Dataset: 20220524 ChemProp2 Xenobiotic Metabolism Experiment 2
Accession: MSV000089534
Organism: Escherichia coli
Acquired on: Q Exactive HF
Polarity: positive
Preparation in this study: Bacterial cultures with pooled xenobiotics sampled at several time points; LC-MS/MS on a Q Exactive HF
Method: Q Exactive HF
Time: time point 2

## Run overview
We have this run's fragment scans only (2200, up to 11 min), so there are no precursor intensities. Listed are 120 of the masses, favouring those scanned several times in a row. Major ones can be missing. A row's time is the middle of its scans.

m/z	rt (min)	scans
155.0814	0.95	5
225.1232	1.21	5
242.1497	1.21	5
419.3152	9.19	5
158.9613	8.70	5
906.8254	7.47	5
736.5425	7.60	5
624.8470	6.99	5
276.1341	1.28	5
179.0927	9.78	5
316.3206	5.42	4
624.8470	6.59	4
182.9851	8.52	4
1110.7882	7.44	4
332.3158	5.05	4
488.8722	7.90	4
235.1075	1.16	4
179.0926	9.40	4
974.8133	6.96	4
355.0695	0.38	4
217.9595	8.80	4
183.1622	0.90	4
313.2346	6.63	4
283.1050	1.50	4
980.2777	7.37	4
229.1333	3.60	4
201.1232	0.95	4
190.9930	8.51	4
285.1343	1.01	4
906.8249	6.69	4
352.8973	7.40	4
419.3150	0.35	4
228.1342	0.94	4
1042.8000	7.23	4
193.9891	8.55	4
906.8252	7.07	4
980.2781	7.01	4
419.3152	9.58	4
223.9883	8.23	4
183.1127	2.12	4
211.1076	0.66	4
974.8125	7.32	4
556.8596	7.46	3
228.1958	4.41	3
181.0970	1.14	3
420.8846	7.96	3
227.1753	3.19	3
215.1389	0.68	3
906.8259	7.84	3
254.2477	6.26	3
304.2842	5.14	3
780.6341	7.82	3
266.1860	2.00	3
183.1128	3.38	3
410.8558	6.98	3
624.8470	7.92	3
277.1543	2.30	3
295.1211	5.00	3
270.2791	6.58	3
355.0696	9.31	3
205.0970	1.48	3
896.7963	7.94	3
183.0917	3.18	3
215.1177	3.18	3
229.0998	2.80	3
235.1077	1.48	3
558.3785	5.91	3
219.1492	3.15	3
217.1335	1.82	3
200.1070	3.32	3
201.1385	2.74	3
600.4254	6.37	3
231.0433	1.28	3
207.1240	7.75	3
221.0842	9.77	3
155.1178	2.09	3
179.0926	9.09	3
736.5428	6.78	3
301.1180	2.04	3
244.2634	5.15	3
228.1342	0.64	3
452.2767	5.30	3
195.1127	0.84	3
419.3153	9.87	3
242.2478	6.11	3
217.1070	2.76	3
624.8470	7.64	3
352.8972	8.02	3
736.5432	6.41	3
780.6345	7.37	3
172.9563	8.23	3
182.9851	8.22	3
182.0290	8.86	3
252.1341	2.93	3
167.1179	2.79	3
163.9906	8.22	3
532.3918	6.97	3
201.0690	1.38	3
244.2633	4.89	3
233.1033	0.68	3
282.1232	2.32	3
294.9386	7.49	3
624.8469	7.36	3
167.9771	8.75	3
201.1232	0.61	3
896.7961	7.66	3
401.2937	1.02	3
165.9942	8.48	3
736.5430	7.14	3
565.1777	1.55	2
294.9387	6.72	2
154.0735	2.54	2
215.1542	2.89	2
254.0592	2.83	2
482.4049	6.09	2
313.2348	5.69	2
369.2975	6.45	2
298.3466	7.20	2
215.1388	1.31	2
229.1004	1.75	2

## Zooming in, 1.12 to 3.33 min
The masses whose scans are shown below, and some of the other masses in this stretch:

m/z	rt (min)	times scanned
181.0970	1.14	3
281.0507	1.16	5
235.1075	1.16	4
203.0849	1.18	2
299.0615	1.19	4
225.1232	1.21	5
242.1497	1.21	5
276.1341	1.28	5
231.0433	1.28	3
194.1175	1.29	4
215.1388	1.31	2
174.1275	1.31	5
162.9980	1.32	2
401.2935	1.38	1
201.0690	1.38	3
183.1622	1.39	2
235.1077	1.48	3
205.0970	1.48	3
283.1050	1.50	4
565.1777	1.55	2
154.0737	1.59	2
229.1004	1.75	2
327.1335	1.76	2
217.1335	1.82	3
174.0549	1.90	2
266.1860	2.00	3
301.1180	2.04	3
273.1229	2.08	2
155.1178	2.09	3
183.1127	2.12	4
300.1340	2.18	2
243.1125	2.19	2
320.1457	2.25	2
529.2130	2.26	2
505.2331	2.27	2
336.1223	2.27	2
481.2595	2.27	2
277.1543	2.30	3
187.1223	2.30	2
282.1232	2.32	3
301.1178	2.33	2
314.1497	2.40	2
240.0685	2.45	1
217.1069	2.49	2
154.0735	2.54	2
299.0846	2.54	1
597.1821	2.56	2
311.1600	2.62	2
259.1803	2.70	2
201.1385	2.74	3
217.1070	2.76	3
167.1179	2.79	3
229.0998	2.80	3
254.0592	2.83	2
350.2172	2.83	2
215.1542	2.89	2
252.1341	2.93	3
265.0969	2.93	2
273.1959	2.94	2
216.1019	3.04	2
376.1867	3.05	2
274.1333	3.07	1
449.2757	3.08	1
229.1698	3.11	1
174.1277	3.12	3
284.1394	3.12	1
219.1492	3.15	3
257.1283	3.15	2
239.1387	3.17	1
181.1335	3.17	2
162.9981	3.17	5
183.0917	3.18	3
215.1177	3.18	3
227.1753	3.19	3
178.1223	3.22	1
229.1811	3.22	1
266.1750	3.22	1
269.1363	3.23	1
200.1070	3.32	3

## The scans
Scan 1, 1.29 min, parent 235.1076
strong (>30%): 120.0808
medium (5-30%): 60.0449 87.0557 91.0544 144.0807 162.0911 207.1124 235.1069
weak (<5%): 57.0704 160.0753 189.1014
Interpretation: [M+H]+ of C12H14N2O3; a weak lead is CYCLO(-PHE-SER), O=C1NC(Cc2ccccc2)C(=O)NC1CO or something close to it. Likely class: Carboxylic acids and derivatives.
Annotated peaks:
  235.1069 = C12H15N2O3+ precursor
  207.1124 = C11H15N2O2+ (CO lost)
  162.0911 = C10H12NO+ (C2H3NO2 lost)
  160.0753 = C10H10NO+ (C2H5NO2 lost)
  144.0807 = C10H10N+ (C2H5NO3 lost)
  120.0808 = C8H10N+ (C4H5NO3 lost)
  91.0544 = C7H7+ (C5H8N2O3 lost)
  87.0557 = C3H7N2O+ (C9H8O2 lost)
  60.0449 = C2H6NO+ (C10H9NO2 lost)
  57.0704 = C4H9+ (C8H6N2O3 lost)

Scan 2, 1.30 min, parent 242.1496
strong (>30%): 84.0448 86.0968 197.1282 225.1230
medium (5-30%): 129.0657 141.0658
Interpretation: [M+H]+ of C11H19N3O3; a weak lead is CC(C)CC1NC(=O)C(CCC(N)=O)NC1=O or something close to it. Likely class: Carboxylic acids and derivatives.
Annotated peaks:
  225.1230 = C11H17N2O3+ (NH3 lost)
  197.1282 = C10H17N2O2+ (CH3NO lost)
  141.0658 = C6H9N2O2+ (C5H11NO lost)
  129.0657 = C5H9N2O2+ (C6H11NO lost)
  86.0968 = C5H12N+ (C6H8N2O3 lost)
  84.0448 = C4H6NO+ (C7H14N2O2 lost)

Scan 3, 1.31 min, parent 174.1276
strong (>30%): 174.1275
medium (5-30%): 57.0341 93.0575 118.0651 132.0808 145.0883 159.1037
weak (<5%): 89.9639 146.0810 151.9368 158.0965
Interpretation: Tentatively 2,2,4-Trimethyl-1,2-dihydroquinoline, CC1=CC(C)(C)Nc2ccccc21 (C12H15N, [M+H]+).
Structure candidates for C12H15N [M+H]+, most likely first:
  2,2,4-Trimethyl-1,2-dihydroquinoline, CC1=CC(C)(C)Nc2ccccc21: 0.67
  other: 0.33
Annotated peaks:
  174.1275 = C12H16N+ precursor
  159.1037 = C11H13N+•
  158.0965 = C11H12N+ (CH4 lost)
  145.0883 = C10H11N+•
  132.0808 = C9H10N+ (C3H6 lost)
  118.0651 = C8H8N+ (C4H8 lost)
  93.0575 = C6H7N+•

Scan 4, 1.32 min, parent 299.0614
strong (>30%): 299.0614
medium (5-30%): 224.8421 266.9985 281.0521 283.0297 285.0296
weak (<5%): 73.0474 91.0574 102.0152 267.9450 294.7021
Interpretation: Likely metal adduct ion.

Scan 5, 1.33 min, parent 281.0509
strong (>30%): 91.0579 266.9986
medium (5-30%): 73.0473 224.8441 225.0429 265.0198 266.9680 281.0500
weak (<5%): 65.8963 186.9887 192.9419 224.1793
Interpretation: Likely siloxane background ion.

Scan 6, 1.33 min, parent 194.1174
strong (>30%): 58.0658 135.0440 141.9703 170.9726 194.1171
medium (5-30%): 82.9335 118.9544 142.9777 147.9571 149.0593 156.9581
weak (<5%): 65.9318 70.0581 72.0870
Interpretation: Ion formula C11H16NO2+; adduct and structure open. A better scan would help confirm this.

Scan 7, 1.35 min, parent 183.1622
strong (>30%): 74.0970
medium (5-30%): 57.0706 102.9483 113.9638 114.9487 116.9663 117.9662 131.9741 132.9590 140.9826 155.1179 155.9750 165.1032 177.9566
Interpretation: By mass alone: 74.0970 C4H12N+.

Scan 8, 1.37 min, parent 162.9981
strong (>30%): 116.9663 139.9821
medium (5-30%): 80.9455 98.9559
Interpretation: Likely inorganic or metal-containing ion.

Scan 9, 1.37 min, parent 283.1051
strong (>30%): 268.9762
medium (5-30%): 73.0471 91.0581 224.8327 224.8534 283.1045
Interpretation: Ion formula C14H16N2NaO3+; adduct and structure open. Another ion of the same compound would help confirm this. Much of the strong signal is not assigned to this ion.

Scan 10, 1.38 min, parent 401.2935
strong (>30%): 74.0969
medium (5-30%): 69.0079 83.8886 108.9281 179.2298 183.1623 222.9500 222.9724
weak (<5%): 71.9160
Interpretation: By mass alone: 74.0969 C4H12N+, 69.0079 C2HN2O+.

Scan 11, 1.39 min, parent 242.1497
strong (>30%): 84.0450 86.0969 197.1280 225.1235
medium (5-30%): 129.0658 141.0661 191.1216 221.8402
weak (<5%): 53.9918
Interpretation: [M+H]+ of C11H19N3O3; a weak lead is CC(C)CC1NC(=O)C(CCC(N)=O)NC1=O or something close to it.
Annotated peaks:
  225.1235 = C11H17N2O3+ (NH3 lost)
  197.1280 = C10H17N2O2+ (CH3NO lost)
  141.0661 = C6H9N2O2+ (C5H11NO lost)
  129.0658 = C5H9N2O2+ (C6H11NO lost)
  86.0969 = C5H12N+ (C6H8N2O3 lost)
  84.0450 = C4H6NO+ (C7H14N2O2 lost)

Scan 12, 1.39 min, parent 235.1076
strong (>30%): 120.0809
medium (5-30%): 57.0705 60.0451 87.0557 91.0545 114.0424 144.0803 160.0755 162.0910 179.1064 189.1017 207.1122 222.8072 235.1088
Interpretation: [M+H]+ of C12H14N2O3; a weak lead is CYCLO(-PHE-SER), O=C1NC(Cc2ccccc2)C(=O)NC1CO or something close to it.
Annotated peaks:
  235.1088 = C12H15N2O3+ precursor
  207.1122 = C11H15N2O2+ (CO lost)
  189.1017 = C11H13N2O+ (CH2O2 lost)
  179.1064 = C11H15O2+ (CN2O lost)
  162.0910 = C10H12NO+ (C2H3NO2 lost)
  160.0755 = C10H10NO+ (C2H5NO2 lost)
  144.0803 = C10H10N+ (C2H5NO3 lost)
  120.0809 = C8H10N+ (C4H5NO3 lost)
  91.0545 = C7H7+ (C5H8N2O3 lost)
  87.0557 = C3H7N2O+ (C9H8O2 lost)
  60.0451 = C2H6NO+ (C10H9NO2 lost)
  57.0705 = C4H9+ (C8H6N2O3 lost)

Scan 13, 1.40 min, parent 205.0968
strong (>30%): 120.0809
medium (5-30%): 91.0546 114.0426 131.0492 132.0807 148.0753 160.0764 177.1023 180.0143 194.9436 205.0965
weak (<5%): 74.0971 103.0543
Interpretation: [M+H]+ of C11H12N2O2; a weak lead is O=C1CNC(=O)C(Cc2ccccc2)N1 or something close to it.
Annotated peaks:
  205.0965 = C11H13N2O2+ precursor
  177.1023 = C10H13N2O+ (CO lost)
  160.0764 = C10H10NO+ (CH3NO lost)
  148.0753 = C9H10NO+ (C2H3NO lost)
  132.0807 = C9H10N+ (C2H3NO2 lost)
  131.0492 = C9H7O+ (C2H6N2O lost)
  120.0809 = C8H10N+ (C3H3NO2 lost)
  103.0543 = C8H7+ (C3H6N2O2 lost)
  91.0546 = C7H7+ (C4H6N2O2 lost)

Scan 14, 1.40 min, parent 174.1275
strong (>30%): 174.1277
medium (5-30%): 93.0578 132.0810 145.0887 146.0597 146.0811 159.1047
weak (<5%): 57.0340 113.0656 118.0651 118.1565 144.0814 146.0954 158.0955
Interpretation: [M+H]+ of C12H15N, probably 2,2,4-Trimethyl-1,2-dihydroquinoline, CC1=CC(C)(C)Nc2ccccc21.
Structure candidates for C12H15N [M+H]+, most likely first:
  2,2,4-Trimethyl-1,2-dihydroquinoline, CC1=CC(C)(C)Nc2ccccc21: 0.75
  other: 0.25
Annotated peaks:
  174.1277 = C12H16N+ precursor
  159.1047 = C11H13N+•
  145.0887 = C10H11N+•
  144.0814 = C10H10N+ (C2H6 lost)
  132.0810 = C9H10N+ (C3H6 lost)
  118.0651 = C8H8N+ (C4H8 lost)
  93.0578 = C6H7N+•

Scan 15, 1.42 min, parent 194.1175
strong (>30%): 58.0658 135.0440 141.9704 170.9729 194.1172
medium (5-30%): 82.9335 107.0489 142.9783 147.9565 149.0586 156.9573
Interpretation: Ion formula C11H16NO2+; adduct and structure open. A better scan would help confirm this.

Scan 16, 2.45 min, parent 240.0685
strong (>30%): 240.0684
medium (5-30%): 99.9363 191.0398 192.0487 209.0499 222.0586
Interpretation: Best ion formula, uncertain: C11H14NO3S+.
Structure candidates for C11H13NO3S [M+H]+, most likely first:
  Xanthiazone, CC1(C)C(CO)=CC(=O)C2=C1SCC(O)=N2: 0.18
  CC1C(CO)NC(=C2C=CC=CC2=O)S1=O (in silico): 0.09
  other: 0.73
Annotated peaks:
  240.0684 = C11H14NO3S+ precursor
  222.0586 = C11H12NO2S+ (H2O lost)
  209.0499 = C10H11NO2S+•
  192.0487 = C10H10NOS+ (CH4O2 lost)
  191.0398 = C10H9NOS+•

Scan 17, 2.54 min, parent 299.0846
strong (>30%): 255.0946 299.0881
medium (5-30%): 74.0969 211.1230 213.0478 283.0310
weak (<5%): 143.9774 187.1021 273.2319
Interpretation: Formula candidates: C16H15N2O2S+, score 0.72; C10H16N2NaO7+, score 0.28. The first would be C16H14N2O2S as [M+H]+. Assuming C16H15N2O2S+: fragments: 255.0946 C15H15N2S+, 213.0478 C12H9N2S+, 211.1230 C14H15N2+. Mass differences fit CO2 to 255.0946.

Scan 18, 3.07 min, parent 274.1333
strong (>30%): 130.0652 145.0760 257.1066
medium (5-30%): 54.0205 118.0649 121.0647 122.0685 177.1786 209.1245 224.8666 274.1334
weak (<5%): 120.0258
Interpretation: Ion C18H16N3+, likely [M+H]+ of C18H15N3; structure open.
Annotated peaks:
  274.1334 = C18H16N3+ precursor
  257.1066 = C18H13N2+ (NH3 lost)
  145.0760 = C9H9N2+ (C9H7N lost)
  130.0652 = C9H8N+ (C9H8N2 lost)
  118.0649 = C8H8N+ (C10H8N2 lost)

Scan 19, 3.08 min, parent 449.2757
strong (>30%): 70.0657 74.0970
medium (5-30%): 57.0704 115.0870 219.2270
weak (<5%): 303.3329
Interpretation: Formula candidates: C23H37N4O5+, score 0.27. By mass alone: 115.0870 C5H11N2O+, 74.0970 C4H12N+, 70.0657 C4H8N+, 57.0704 C4H9+.

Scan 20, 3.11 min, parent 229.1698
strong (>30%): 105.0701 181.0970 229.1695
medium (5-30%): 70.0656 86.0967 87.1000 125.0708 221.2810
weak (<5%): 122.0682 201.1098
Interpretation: Ion formula C15H21N2+; adduct and structure open.
Annotated peaks:
  229.1695 = C15H21N2+ precursor
  105.0701 = C8H9+ (C7H12N2 lost)
  86.0967 = C5H12N+ (C10H9N lost)
  70.0656 = C4H8N+ (C11H13N lost)

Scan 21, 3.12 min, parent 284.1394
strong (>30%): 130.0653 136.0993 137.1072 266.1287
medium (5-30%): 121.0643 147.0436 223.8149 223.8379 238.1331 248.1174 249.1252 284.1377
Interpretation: Ion C16H18N3O2+, likely [M+H]+ of C16H17N3O2; structure open.
Structure candidates for C16H17N3O2 [M+H]+, most likely first:
  Cc1nc(C)c(CC2(O)C(=O)Nc3ccccc32)nc1C (in silico): 0.19
  other: 0.81
Annotated peaks:
  284.1377 = C16H18N3O2+ precursor
  266.1287 = C16H16N3O+ (H2O lost)
  147.0436 = C9H7O2+ (C7H11N3 lost)
  137.1072 = C8H13N2+ (C8H5NO2 lost)
  136.0993 = C8H12N2+•
  130.0653 = C9H8N+ (C7H10N2O2 lost)
  121.0643 = C8H9O+ (C8H9N3O lost)

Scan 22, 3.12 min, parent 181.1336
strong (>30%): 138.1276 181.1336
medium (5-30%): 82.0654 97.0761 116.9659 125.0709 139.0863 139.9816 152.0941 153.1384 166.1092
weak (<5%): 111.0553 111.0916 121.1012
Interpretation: Best ion formula, uncertain: C10H17N2O+.
Annotated peaks:
  181.1336 = C10H17N2O+ precursor
  153.1384 = C9H17N2+ (CO lost)
  152.0941 = C8H12N2O+•
  139.0863 = C7H11N2O+ (C3H6 lost)
  138.1276 = C9H16N+ (HNCO lost)
  125.0709 = C6H9N2O+ (C4H8 lost)
  121.1012 = C9H13+ (CH4N2O lost)
  111.0916 = C6H11N2+ (C4H6O lost)
  111.0553 = C5H7N2O+ (C5H10 lost)
  97.0761 = C5H9N2+ (C5H8O lost)
  82.0654 = C5H8N+ (C5H9NO lost)

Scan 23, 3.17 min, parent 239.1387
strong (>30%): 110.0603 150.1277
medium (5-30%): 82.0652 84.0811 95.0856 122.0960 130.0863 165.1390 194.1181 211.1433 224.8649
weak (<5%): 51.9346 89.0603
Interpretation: Best ion formula, uncertain: C12H19N2O3+.
Annotated peaks:
  194.1181 = C11H16NO2+ (CH3NO lost)
  165.1390 = C10H17N2+ (C2H2O3 lost)
  150.1277 = C10H16N+ (C2H3NO3 lost)
  130.0863 = C6H12NO2+ (C6H7NO lost)
  122.0960 = C8H12N+ (C4H7NO3 lost)
  110.0603 = C6H8NO+ (C6H11NO2 lost)
  95.0856 = C7H11+ (C5H8N2O3 lost)
  84.0811 = C5H10N+ (C7H9NO3 lost)
  82.0652 = C5H8N+ (C7H11NO3 lost)

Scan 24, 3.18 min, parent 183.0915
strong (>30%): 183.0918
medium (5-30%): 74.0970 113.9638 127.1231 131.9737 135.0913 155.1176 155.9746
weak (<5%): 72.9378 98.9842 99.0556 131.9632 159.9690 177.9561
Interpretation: By mass alone: 74.0970 C4H12N+.

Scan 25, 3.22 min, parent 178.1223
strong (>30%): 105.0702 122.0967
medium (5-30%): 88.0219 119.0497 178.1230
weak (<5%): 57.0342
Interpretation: [M+H]+ of C11H15NO, probably N-Phenethylpropionamide, CCC(=O)NCCc1ccccc1.
Structure candidates for C11H15NO [M+H]+, most likely first:
  N-Phenethylpropionamide, CCC(=O)NCCc1ccccc1: 0.76
  other: 0.24
Annotated peaks:
  178.1230 = C11H16NO+ precursor
  122.0967 = C8H12N+ (piece *NCCc1ccccc1)
  119.0497 = C8H7O+ (C3H9N lost)
  105.0702 = C8H9+ (piece *CCc1ccccc1)
  57.0342 = C3H5O+ (C8H11N lost)

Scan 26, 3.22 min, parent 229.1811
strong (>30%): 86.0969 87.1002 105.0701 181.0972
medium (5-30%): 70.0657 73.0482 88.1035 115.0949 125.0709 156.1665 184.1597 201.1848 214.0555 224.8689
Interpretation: Mass differences fit CH3NO to 184.1597.

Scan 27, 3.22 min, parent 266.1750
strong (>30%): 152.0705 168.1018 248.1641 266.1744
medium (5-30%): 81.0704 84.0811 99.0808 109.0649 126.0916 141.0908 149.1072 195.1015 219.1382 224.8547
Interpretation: Ion formula C15H24NO3+; adduct and structure open.
Annotated peaks:
  266.1744 = C15H24NO3+ precursor
  248.1641 = C15H22NO2+ (H2O lost)
  219.1382 = C14H19O2+ (CH5NO lost)
  195.1015 = C11H15O3+ (C4H9N lost)
  168.1018 = C9H14NO2+ (C6H10O lost)
  152.0705 = C8H10NO2+ (C7H14O lost)
  141.0908 = C8H13O2+ (C7H11NO lost)
  126.0916 = C7H12NO+ (C8H12O2 lost)
  109.0649 = C7H9O+ (C8H15NO2 lost)
  99.0808 = C6H11O+ (C9H13NO2 lost)
  84.0811 = C5H10N+ (C10H14O3 lost)
  81.0704 = C6H9+ (C9H15NO3 lost)

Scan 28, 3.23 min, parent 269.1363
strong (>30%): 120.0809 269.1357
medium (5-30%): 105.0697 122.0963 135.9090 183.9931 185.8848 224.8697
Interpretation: By mass alone: 122.0963 C8H12N+, 120.0809 C8H10N+, 105.0697 C8H9+.

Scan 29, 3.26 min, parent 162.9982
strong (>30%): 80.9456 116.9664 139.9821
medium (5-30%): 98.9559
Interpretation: Likely inorganic or metal-containing ion.

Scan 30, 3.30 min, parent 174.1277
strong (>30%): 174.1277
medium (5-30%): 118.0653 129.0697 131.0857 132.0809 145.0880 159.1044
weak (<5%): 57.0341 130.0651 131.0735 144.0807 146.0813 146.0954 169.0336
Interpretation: [M+H]+ of C12H15N; a weak lead is 2,2,4-Trimethyl-1,2-dihydroquinoline, CC1=CC(C)(C)Nc2ccccc21 or something close to it.
Structure candidates for C12H15N [M+H]+, most likely first:
  2,2,4-Trimethyl-1,2-dihydroquinoline, CC1=CC(C)(C)Nc2ccccc21: 0.38
  other: 0.62
Annotated peaks:
  174.1277 = C12H16N+ precursor
  159.1044 = C11H13N+•
  145.0880 = C10H11N+•
  144.0807 = C10H10N+ (C2H6 lost)
  132.0809 = C9H10N+ (C3H6 lost)
  131.0857 = C10H11+ (C2H5N lost)
  131.0735 = C9H9N+•
  130.0651 = C9H8N+ (C3H8 lost)
  129.0697 = C10H9+ (C2H7N lost)
  118.0653 = C8H8N+ (C4H8 lost)

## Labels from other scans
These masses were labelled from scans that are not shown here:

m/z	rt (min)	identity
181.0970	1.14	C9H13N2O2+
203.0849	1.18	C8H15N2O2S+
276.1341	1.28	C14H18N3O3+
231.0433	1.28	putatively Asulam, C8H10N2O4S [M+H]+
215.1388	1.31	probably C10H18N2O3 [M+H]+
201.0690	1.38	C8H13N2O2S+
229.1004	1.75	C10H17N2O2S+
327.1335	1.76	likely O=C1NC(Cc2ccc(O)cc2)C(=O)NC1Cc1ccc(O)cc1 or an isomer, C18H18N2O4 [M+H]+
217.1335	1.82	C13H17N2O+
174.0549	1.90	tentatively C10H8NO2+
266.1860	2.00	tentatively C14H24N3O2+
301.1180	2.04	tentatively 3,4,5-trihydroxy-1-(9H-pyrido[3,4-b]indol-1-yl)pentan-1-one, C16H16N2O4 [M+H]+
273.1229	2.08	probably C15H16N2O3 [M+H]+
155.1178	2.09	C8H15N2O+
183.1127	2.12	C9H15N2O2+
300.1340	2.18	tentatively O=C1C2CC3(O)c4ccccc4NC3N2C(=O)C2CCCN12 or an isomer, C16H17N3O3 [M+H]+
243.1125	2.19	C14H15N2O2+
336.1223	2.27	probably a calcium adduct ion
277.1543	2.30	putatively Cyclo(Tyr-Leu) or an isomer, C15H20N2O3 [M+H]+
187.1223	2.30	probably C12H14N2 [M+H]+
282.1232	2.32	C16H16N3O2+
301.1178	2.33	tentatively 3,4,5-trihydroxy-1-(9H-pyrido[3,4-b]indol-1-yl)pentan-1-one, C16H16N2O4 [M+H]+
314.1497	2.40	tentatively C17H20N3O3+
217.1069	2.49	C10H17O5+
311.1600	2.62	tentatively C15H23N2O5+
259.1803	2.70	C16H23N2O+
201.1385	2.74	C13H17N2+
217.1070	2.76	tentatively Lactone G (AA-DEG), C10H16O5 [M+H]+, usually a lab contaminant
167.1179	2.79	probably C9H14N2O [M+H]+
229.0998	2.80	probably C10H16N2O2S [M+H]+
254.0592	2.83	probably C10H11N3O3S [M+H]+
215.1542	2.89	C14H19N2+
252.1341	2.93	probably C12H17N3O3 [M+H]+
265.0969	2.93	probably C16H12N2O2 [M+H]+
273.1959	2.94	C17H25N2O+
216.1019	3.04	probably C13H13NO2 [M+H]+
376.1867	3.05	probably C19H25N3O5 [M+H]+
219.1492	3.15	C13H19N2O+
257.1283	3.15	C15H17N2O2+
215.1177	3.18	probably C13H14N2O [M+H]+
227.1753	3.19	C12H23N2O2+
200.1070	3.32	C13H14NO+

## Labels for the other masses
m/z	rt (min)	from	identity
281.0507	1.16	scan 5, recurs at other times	probably a siloxane background ion (perhaps background, or a peak's tail)
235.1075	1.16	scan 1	tentatively CYCLO(-PHE-SER) or an isomer, C12H14N2O3 [M+H]+
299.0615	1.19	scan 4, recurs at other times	probably a metal adduct ion (perhaps background, or a peak's tail)
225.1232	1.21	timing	probably [M+H-NH3]+ of the molecule that gives 242.1497 (tentatively CC(C)CC1NC(=O)C(CCC(N)=O)NC1=O or an isomer)
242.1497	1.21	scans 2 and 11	tentatively CC(C)CC1NC(=O)C(CCC(N)=O)NC1=O or an isomer, C11H19N3O3 [M+H]+
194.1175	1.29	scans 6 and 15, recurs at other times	probably C11H16NO2+ (perhaps background, or a peak's tail)
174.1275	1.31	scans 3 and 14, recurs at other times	likely 2,2,4-Trimethyl-1,2-dihydroquinoline, C12H15N [M+H]+, usually a lab contaminant (perhaps background, or a peak's tail)
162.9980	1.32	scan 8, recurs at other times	probably an inorganic or metal-containing ion (perhaps background, or a peak's tail)
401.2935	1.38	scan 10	unknown
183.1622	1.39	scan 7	unknown
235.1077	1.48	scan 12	tentatively CYCLO(-PHE-SER) or an isomer, C12H14N2O3 [M+H]+
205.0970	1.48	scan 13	tentatively O=C1CNC(=O)C(Cc2ccccc2)N1 or an isomer, C11H12N2O2 [M+H]+
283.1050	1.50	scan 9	probably C14H16N2NaO3+ (the spectrum may be mixed)
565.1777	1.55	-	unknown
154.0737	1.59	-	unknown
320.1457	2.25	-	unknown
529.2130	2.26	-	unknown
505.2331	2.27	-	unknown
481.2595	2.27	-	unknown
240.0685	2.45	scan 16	tentatively C11H14NO3S+
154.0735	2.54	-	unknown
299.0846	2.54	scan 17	unknown
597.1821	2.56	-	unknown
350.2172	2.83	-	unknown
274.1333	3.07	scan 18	probably C18H15N3 [M+H]+
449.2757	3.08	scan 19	unknown
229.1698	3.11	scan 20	C15H21N2+
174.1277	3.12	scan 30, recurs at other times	tentatively 2,2,4-Trimethyl-1,2-dihydroquinoline or an isomer, C12H15N [M+H]+, usually a lab contaminant (perhaps background, or a peak's tail)
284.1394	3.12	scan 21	probably C16H17N3O2 [M+H]+
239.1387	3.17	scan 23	tentatively C12H19N2O3+
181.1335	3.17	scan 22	tentatively C10H17N2O+
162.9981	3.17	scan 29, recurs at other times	probably an inorganic or metal-containing ion (perhaps background, or a peak's tail)
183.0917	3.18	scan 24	unknown
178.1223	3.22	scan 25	likely N-Phenethylpropionamide, C11H15NO [M+H]+
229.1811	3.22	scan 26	unknown
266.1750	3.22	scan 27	C15H24NO3+
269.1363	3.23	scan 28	unknown

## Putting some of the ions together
- At 1.21 min, 2 masses probably come from one molecule, tentatively CC(C)CC1NC(=O)C(CCC(N)=O)NC1=O or an isomer (C11H19N3O3): 242.1497 [M+H]+ and 225.1232 [M+H-NH3]+.